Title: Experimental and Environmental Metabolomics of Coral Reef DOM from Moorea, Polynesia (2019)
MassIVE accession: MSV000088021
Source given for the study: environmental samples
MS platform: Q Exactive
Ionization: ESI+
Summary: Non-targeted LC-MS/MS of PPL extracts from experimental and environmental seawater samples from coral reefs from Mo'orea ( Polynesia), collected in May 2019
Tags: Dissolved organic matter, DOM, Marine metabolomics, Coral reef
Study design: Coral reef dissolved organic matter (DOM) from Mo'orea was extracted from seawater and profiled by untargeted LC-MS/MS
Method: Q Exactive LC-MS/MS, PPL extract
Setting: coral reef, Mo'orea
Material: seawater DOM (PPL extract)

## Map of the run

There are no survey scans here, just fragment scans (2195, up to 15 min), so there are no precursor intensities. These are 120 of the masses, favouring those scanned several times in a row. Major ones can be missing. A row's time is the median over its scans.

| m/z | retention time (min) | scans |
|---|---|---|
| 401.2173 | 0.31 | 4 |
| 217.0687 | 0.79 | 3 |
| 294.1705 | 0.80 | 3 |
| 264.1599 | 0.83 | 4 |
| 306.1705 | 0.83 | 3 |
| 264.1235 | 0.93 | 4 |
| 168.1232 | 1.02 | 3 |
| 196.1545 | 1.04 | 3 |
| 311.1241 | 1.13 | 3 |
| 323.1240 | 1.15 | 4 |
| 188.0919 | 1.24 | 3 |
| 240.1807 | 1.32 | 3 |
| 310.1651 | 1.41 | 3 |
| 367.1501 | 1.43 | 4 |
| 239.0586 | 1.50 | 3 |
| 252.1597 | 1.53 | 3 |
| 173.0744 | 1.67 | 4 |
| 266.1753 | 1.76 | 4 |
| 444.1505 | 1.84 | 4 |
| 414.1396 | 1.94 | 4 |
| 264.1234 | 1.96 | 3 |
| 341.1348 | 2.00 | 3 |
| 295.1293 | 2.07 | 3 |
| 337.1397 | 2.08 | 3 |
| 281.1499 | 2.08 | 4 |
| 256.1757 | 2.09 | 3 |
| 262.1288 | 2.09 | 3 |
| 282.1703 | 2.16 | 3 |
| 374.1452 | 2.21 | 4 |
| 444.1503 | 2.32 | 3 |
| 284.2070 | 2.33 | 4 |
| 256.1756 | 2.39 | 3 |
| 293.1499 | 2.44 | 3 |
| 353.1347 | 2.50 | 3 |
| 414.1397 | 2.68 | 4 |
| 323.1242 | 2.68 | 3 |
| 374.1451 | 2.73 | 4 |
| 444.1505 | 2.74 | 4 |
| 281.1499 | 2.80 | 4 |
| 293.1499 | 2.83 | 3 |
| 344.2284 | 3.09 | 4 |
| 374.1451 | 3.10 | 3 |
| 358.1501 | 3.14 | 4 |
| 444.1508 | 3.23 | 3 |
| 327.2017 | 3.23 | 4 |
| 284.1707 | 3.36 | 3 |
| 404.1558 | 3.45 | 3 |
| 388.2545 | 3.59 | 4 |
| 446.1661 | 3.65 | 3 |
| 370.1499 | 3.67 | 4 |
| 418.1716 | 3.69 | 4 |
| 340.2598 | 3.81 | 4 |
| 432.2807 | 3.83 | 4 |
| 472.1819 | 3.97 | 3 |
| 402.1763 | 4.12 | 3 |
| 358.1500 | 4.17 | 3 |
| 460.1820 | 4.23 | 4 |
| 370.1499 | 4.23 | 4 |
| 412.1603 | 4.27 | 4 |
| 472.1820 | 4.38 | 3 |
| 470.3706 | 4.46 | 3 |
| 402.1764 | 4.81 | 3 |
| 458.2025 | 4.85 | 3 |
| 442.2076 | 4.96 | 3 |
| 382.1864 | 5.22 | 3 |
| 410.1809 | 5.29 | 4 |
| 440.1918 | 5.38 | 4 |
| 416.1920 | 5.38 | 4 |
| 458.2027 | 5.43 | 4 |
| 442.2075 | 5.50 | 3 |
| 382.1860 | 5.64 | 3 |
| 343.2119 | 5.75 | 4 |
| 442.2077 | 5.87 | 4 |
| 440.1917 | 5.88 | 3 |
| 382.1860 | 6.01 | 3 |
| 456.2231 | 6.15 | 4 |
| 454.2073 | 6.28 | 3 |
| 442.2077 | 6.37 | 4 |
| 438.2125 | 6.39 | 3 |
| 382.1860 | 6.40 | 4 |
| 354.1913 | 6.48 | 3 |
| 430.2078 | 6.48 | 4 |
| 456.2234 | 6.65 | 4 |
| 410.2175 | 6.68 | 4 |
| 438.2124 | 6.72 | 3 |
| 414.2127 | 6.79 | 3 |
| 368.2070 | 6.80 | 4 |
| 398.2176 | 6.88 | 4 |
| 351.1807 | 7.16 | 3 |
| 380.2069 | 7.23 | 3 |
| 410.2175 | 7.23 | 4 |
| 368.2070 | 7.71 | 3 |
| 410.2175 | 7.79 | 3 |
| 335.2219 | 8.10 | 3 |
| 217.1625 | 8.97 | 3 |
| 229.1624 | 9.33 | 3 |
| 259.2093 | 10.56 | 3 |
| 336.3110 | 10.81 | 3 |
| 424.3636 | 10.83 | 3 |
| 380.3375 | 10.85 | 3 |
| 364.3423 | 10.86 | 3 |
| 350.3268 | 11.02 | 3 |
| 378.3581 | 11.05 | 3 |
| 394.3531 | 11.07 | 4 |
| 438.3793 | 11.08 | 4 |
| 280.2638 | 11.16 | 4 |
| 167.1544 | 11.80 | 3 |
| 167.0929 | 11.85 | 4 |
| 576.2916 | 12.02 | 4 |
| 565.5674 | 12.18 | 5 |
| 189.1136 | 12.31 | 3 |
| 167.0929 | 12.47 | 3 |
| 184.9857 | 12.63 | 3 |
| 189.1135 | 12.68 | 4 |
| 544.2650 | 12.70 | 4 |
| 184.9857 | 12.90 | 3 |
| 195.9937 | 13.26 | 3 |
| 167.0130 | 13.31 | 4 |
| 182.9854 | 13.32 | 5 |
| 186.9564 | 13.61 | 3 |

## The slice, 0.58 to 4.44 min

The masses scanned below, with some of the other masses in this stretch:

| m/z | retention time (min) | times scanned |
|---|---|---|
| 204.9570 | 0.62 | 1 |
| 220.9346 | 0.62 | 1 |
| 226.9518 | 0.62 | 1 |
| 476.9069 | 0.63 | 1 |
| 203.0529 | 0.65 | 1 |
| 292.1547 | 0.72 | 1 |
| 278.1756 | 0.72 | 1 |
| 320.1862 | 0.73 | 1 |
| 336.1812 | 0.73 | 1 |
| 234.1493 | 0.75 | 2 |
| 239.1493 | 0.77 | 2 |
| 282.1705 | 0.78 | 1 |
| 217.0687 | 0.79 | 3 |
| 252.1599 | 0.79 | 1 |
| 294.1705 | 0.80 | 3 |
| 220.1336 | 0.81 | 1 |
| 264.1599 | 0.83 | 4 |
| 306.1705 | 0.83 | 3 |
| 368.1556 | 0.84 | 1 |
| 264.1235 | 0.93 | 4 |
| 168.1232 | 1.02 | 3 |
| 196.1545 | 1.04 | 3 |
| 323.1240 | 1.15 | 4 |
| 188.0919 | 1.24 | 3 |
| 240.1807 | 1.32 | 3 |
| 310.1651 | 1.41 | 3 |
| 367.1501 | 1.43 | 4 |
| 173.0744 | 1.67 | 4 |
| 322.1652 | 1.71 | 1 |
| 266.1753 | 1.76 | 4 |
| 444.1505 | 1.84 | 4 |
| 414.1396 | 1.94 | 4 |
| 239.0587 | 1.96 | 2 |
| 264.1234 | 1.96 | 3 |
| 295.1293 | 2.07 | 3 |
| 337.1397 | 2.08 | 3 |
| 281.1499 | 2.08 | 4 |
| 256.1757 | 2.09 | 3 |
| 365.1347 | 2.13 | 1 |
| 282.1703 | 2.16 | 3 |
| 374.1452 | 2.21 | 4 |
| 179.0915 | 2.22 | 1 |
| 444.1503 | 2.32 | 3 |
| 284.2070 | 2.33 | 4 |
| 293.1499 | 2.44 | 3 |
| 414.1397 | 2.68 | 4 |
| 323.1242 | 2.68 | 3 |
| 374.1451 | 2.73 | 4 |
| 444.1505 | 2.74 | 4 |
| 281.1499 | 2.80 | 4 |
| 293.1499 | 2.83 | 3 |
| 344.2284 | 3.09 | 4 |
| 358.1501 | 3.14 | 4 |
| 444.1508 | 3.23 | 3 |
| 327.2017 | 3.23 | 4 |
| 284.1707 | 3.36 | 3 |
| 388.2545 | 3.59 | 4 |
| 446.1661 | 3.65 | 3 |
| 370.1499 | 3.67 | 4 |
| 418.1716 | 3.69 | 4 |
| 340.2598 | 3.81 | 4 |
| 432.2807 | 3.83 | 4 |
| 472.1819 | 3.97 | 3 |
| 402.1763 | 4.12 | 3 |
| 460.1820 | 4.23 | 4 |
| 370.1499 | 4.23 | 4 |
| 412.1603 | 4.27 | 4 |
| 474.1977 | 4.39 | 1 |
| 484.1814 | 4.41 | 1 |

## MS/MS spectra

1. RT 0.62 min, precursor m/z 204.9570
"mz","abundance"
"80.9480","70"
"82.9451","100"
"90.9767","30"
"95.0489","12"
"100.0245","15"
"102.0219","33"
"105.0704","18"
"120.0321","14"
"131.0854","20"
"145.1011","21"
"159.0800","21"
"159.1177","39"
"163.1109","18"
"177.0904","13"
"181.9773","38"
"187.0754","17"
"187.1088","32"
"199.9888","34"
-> Likely inorganic or metal-containing ion. This scan alone may not settle the call. (p = 0.78)

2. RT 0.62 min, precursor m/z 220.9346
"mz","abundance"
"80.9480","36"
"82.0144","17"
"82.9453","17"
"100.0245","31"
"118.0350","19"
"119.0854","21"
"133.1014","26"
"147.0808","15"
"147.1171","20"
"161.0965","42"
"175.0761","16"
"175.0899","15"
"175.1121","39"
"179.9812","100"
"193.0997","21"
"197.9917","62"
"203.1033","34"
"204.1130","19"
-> Likely inorganic or metal-containing ion. This scan alone may not settle the call. (p = 0.78)

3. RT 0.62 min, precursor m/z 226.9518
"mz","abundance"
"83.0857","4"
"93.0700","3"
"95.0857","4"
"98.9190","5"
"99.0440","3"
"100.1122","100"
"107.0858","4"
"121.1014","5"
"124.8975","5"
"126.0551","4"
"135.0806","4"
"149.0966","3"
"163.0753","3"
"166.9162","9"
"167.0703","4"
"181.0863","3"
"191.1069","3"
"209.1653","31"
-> Likely salt cluster ion. This scan alone may not settle the call. (p = 0.95)

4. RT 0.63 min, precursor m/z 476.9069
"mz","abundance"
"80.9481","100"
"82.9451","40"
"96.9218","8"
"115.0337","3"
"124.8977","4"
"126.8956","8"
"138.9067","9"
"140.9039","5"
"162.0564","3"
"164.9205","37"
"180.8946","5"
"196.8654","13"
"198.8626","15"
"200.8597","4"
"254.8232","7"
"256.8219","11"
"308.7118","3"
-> Likely inorganic or metal-containing ion. (p = 0.80)

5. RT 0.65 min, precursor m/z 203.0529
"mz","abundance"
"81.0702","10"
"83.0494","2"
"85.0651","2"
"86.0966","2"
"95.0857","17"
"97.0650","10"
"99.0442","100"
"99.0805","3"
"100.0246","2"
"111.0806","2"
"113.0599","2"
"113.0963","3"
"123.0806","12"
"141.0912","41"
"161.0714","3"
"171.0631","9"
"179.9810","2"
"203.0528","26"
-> Ion formula probably C6H12NaO6+. This scan alone may not settle the call. (p = 0.74).
Fragment ions:
99.0442: C5H7O2+
203.0528: C6H12NaO6+ (precursor)

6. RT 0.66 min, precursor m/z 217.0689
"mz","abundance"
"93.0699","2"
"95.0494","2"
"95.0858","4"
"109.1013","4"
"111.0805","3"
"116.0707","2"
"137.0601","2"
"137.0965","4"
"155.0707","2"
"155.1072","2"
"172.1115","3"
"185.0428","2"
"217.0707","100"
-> Ion formula probably C7H14NaO6+. This scan alone may not settle the call.

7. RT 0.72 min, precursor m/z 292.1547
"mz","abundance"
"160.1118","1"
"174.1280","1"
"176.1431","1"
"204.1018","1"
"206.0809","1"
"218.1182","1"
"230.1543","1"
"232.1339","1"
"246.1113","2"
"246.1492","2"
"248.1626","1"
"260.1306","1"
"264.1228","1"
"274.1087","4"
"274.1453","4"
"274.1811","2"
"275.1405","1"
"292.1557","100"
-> The ion is C16H22NO4+.

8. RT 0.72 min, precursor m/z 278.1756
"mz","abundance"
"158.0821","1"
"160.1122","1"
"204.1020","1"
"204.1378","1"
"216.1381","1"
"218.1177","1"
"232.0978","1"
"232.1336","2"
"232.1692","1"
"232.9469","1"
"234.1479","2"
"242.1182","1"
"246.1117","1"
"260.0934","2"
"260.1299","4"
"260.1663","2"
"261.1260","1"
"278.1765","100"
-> Ion formula probably C16H24NO3+.

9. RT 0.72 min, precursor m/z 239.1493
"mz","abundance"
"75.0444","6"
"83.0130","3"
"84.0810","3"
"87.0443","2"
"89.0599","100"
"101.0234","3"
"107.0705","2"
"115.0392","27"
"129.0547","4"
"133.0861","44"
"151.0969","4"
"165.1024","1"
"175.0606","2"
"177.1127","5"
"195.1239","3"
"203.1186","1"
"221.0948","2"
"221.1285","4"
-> [M+H]+ of C10H22O6, probably pentaethylene glycol, OCCOCCOCCOCCOCCO. (p = 0.86). Likely class: Organooxygen compounds.
Fragment ions:
75.0444: C3H7O2+
89.0599: C4H9O2+
115.0392: C5H7O3+
133.0861: C6H13O3+
177.1127: C8H17O4+ (C2H6O2 lost)
Possible structures for C10H22O6 [M+H]+ (probability):
pentaethylene glycol, OCCOCCOCCOCCOCCO 86%
other 14%

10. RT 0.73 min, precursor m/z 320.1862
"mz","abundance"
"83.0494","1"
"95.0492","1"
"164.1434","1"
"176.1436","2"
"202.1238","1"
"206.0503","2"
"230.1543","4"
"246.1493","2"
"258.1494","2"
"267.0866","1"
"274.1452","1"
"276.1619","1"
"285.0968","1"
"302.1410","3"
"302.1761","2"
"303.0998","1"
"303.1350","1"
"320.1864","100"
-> Ion formula probably C18H26NO4+. (p = 0.85).
Fragment ions:
83.0494: C5H7O+
95.0492: C6H7O+
164.1434: C11H18N+
176.1436: C12H18N+
202.1238: C13H16NO+
230.1543: C15H20NO+ (C3H6O3 lost)
246.1493: C15H20NO2+ (C3H6O2 lost)
258.1494: C16H20NO2+ (C2H6O2 lost)
302.1761: C18H24NO3+ (H2O lost)
320.1864: C18H26NO4+ (precursor)

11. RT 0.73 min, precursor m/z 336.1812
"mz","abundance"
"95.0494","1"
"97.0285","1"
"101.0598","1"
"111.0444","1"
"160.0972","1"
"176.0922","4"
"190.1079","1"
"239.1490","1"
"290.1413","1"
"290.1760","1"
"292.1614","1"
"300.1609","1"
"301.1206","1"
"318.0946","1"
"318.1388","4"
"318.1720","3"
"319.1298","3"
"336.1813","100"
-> Ion C18H26NO5+, likely [M+H]+ of C18H25NO5; structure open. This scan alone may not settle the call. (p = 0.72).
Fragment ions:
95.0494: C6H7O+
97.0285: C5H5O2+
101.0598: C5H9O2+
111.0444: C6H7O2+
160.0972: C7H14NO3+
176.0922: C7H14NO4+
190.1079: C8H16NO4+
290.1760: C17H24NO3+ (CH2O2 lost)
336.1813: C18H26NO5+ (precursor)

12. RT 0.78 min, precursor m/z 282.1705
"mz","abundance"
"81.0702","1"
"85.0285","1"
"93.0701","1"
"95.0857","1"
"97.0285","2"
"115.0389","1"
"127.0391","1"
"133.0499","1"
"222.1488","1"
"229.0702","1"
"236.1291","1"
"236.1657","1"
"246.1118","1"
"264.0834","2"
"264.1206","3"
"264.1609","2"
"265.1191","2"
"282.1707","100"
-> The ion is C15H24NO4+. (p = 0.91).
Fragment ions:
81.0702: C6H9+
85.0285: C4H5O2+
93.0701: C7H9+
95.0857: C7H11+
97.0285: C5H5O2+
115.0389: C5H7O3+
127.0391: C6H7O3+
133.0499: C5H9O4+
222.1488: C13H20NO2+ (C2H4O2 lost)
236.1291: C13H18NO3+ (C2H6O lost)
236.1657: C14H22NO2+ (CH2O2 lost)
282.1707: C15H24NO4+ (precursor)

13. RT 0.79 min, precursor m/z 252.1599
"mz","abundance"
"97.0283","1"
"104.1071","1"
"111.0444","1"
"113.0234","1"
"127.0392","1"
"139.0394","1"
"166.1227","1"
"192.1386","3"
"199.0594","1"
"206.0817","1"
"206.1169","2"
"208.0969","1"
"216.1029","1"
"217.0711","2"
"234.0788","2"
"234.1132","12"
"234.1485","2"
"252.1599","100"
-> Ion formula probably C14H22NO3+. This scan alone may not settle the call.

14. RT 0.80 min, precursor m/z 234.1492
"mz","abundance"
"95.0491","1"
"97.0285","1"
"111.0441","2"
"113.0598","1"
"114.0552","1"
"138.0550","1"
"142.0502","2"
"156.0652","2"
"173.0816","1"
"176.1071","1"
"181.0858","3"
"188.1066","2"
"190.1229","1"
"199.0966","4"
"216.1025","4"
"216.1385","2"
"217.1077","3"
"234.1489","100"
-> Ion formula probably C14H20NO2+. This scan alone may not settle the call. (p = 0.79).
Fragment ions:
95.0491: C6H7O+
97.0285: C5H5O2+
111.0441: C6H7O2+
113.0598: C6H9O2+
114.0552: C5H8NO2+
138.0550: C7H8NO2+ (C7H12 lost)
176.1071: C11H14NO+ (C3H6O lost)
188.1066: C12H14NO+ (C2H6O lost)
190.1229: C12H16NO+ (C2H4O lost)
216.1385: C14H18NO+ (H2O lost)
234.1489: C14H20NO2+ (precursor)

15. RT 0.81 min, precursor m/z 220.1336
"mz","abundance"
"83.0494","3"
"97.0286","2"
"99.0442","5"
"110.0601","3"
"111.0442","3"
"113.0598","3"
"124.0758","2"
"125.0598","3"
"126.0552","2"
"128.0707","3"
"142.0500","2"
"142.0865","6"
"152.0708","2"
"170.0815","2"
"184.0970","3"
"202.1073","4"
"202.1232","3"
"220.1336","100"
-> Ion C13H18NO2+, likely [M+H]+ of C13H17NO2; structure open. (p = 0.79).
Fragment ions:
83.0494: C5H7O+
97.0286: C5H5O2+
99.0442: C5H7O2+
110.0601: C6H8NO+
111.0442: C6H7O2+
113.0598: C6H9O2+
124.0758: C7H10NO+ (C6H8O lost)
125.0598: C7H9O2+ (C6H9N lost)
126.0552: C6H8NO2+ (C7H10 lost)
128.0707: C6H10NO2+ (C7H8 lost)
142.0865: C7H12NO2+ (C6H6 lost)
152.0708: C8H10NO2+ (C5H8 lost)
202.1232: C13H16NO+ (H2O lost)
220.1336: C13H18NO2+ (precursor)

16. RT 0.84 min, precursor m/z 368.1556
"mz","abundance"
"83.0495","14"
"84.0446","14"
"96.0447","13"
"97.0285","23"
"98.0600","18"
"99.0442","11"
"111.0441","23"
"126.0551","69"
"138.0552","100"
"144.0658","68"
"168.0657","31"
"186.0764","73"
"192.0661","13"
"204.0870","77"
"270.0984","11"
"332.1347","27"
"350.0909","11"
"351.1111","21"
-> Ion C14H26NO10+, likely [M+H]+ of C14H25NO10; structure open. (p = 0.97).
Fragment ions:
83.0495: C5H7O+
84.0446: C4H6NO+
96.0447: C5H6NO+
97.0285: C5H5O2+
98.0600: C5H8NO+
99.0442: C5H7O2+
111.0441: C6H7O2+
126.0551: C6H8NO2+
138.0552: C7H8NO2+
144.0658: C6H10NO3+
168.0657: C8H10NO3+
186.0764: C8H12NO4+
192.0661: C10H10NO3+
204.0870: C8H14NO5+
270.0984: C12H16NO6+
332.1347: C14H22NO8+ (2 H2O lost)

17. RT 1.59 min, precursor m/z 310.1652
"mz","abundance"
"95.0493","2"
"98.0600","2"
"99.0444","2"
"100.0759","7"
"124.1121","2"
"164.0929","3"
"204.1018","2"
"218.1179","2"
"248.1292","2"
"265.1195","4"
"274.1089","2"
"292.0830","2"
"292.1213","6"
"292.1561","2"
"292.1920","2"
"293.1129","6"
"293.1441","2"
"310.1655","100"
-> The ion is C16H24NO5+. This ion alone may not settle the call. (p = 0.95).
Fragment ions:
95.0493: C6H7O+
98.0600: C5H8NO+
99.0444: C5H7O2+
100.0759: C5H10NO+
124.1121: C8H14N+
204.1018: C12H14NO2+
218.1179: C13H16NO2+ (C3H8O3 lost)
248.1292: C14H18NO3+ (C2H6O2 lost)
310.1655: C16H24NO5+ (precursor)

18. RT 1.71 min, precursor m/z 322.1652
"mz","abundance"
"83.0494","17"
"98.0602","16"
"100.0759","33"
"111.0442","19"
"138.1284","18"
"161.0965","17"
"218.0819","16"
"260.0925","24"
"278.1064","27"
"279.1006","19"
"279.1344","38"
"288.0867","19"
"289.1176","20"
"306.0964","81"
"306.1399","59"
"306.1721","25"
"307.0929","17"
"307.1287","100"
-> Ion formula probably C17H24NO5+. This scan alone may not settle the call.

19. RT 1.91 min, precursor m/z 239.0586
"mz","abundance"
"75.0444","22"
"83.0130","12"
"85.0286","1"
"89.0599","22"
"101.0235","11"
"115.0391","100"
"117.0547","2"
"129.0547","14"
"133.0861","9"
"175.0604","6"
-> Ion formula probably C8H15O6S+. (p = 0.69).
Fragment ions:
75.0444: C3H7O2+
83.0130: C4H3O2+
89.0599: C4H9O2+
101.0235: C4H5O3+
115.0391: C5H7O3+
129.0547: C6H9O3+
133.0861: C6H13O3+
175.0604: C7H11O5+ (CH4OS lost)

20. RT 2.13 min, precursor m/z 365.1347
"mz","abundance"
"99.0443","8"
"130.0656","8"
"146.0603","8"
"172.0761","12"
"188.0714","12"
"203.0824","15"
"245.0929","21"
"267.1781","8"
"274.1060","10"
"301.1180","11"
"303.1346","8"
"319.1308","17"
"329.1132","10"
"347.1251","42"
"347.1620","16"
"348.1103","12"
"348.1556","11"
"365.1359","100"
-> Ion C17H21N2O7+, likely [M+H]+ of C17H20N2O7; structure open. (p = 0.90).
Fragment ions:
99.0443: C5H7O2+
130.0656: C9H8N+
146.0603: C9H8NO+
172.0761: C11H10NO+
188.0714: C11H10NO2+
203.0824: C11H11N2O2+
245.0929: C13H13N2O3+
274.1060: C12H18O7+•
301.1180: C16H17N2O4+ (CH2O2 + H2O lost)
303.1346: C16H19N2O4+ (CH2O3 lost)
329.1132: C17H17N2O5+ (2 H2O lost)
347.1251: C17H19N2O6+ (H2O lost)
365.1359: C17H21N2O7+ (precursor)

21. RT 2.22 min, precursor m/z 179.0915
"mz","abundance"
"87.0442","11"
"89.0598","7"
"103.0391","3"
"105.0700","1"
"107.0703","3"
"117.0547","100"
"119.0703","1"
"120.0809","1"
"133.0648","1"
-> Ion C7H15O5+, likely [M+H]+ of C7H14O5; structure open. (p = 1.00).
Fragment ions:
87.0442: C4H7O2+ (C3H8O3 lost)
89.0598: C4H9O2+ (C3H6O3 lost)
117.0547: C5H9O3+ (C2H6O2 lost)
Possible structures for C7H14O5 [M+H]+ (probability):
2-(2-hydroxyethoxy)ethyl 2-methoxyacetate, COCC(=O)OCCOCCO 17%
other 83%

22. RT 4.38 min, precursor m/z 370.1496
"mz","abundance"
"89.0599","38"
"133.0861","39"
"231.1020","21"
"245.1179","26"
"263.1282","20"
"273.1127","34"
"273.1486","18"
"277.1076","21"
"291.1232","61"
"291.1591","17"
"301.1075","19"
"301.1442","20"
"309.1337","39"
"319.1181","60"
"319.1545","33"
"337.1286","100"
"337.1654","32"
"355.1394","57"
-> Ion formula probably C17H24NO8+. (p = 0.75).
Fragment ions:
89.0599: C4H9O2+
133.0861: C6H13O3+
231.1020: C14H15O3+
245.1179: C15H17O3+
263.1282: C15H19O4+
273.1127: C16H17O4+
277.1076: C15H17O5+ (C2H7NO3 lost)
291.1232: C16H19O5+ (CH5NO3 lost)
309.1337: C16H21O6+ (CH3NO2 lost)

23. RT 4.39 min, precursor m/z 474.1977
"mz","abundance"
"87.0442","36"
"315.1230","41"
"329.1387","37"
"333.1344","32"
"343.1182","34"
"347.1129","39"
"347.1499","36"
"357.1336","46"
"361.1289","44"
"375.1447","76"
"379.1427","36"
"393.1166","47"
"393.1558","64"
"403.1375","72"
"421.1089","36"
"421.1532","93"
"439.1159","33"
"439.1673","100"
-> Ion C21H32NO11+, likely [M+NH4]+ of C21H28O11; structure open. (p = 0.86).
Fragment ions:
87.0442: C4H7O2+
315.1230: C18H19O5+
329.1387: C19H21O5+
333.1344: C18H21O6+
343.1182: C19H19O6+
347.1129: C18H19O7+
347.1499: C19H23O6+
357.1336: C20H21O6+
361.1289: C19H21O7+
375.1447: C20H23O7+
393.1558: C20H25O8+

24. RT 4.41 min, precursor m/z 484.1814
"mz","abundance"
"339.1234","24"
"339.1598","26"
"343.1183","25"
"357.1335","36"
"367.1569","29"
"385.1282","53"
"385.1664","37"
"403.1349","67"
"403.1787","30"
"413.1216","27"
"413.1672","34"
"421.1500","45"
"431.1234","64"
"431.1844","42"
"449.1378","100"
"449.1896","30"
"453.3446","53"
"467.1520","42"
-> Ion C22H30NO11+, likely [M+NH4]+ of C22H26O11; structure open.

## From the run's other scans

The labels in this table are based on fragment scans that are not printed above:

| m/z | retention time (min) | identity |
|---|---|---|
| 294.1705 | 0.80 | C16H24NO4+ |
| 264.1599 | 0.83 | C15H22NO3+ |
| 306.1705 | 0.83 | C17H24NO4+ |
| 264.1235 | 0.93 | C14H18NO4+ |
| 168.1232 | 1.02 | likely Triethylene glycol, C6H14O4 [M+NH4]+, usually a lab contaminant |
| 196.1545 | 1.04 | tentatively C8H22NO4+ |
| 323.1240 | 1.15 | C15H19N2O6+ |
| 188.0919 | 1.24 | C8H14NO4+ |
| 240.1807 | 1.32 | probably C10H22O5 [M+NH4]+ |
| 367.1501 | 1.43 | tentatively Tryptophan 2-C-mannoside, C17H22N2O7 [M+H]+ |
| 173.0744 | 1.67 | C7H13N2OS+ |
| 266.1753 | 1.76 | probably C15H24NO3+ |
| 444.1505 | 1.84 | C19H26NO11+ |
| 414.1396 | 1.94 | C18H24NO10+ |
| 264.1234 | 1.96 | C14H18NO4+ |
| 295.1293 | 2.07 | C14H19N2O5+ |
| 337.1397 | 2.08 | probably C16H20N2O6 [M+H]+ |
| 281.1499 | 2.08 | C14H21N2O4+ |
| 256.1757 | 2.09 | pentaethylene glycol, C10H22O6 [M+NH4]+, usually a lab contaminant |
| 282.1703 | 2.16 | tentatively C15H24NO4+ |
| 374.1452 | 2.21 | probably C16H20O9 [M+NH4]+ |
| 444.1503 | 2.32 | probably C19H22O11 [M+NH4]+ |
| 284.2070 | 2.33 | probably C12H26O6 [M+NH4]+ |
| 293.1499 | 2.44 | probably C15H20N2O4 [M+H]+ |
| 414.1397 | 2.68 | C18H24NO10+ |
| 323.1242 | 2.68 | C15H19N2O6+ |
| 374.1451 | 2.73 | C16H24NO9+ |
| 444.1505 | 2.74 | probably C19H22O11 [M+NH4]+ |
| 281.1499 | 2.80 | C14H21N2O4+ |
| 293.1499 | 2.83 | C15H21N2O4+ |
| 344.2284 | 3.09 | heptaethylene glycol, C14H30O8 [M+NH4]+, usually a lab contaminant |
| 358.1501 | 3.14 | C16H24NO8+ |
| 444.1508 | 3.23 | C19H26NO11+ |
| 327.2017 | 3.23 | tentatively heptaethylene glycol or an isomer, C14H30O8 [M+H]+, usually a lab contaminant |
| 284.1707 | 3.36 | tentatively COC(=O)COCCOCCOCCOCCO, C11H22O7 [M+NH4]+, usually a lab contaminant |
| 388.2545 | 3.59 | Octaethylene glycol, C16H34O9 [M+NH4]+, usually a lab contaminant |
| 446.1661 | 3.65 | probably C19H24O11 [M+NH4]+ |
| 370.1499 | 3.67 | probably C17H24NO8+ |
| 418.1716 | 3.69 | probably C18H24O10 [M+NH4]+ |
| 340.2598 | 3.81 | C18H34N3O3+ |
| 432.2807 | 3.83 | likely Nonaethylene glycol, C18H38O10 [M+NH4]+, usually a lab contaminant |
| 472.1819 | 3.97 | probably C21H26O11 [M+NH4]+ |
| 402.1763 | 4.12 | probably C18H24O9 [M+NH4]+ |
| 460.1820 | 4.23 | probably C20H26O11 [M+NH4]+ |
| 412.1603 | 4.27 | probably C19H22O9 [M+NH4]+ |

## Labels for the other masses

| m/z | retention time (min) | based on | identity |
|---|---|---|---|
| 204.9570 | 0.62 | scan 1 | probably an inorganic or metal-containing ion |
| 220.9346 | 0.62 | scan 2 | probably an inorganic or metal-containing ion |
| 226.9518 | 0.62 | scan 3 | probably a salt cluster ion |
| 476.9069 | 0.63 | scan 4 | probably an inorganic or metal-containing ion |
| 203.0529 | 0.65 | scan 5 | tentatively C6H12NaO6+ |
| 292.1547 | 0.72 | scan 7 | probably C16H22NO4+ |
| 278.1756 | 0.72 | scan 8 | tentatively C16H24NO3+ |
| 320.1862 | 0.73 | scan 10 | tentatively C18H26NO4+ |
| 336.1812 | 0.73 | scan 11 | probably C18H25NO5 [M+H]+ |
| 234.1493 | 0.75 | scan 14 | tentatively C14H20NO2+ |
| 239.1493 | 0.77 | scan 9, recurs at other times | likely pentaethylene glycol, C10H22O6 [M+H]+, usually a lab contaminant (perhaps background, or a peak's tail) |
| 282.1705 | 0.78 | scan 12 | C15H24NO4+ |
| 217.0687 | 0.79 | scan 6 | tentatively C7H14NaO6+ |
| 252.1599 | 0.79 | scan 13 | tentatively C14H22NO3+ |
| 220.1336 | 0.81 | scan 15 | probably C13H17NO2 [M+H]+ |
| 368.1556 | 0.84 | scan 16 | probably C14H25NO10 [M+H]+ |
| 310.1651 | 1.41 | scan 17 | probably C16H24NO5+ |
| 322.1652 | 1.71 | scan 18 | tentatively C17H24NO5+ |
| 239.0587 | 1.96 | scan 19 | tentatively C8H15O6S+ |
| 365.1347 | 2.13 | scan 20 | probably C17H20N2O7 [M+H]+ |
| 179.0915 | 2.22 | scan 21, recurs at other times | probably C7H14O5 [M+H]+ (perhaps background, or a peak's tail) |
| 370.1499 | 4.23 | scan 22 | tentatively C17H24NO8+ |
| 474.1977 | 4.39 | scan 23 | probably C21H28O11 [M+NH4]+ |
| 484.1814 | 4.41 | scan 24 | probably C22H26O11 [M+NH4]+ |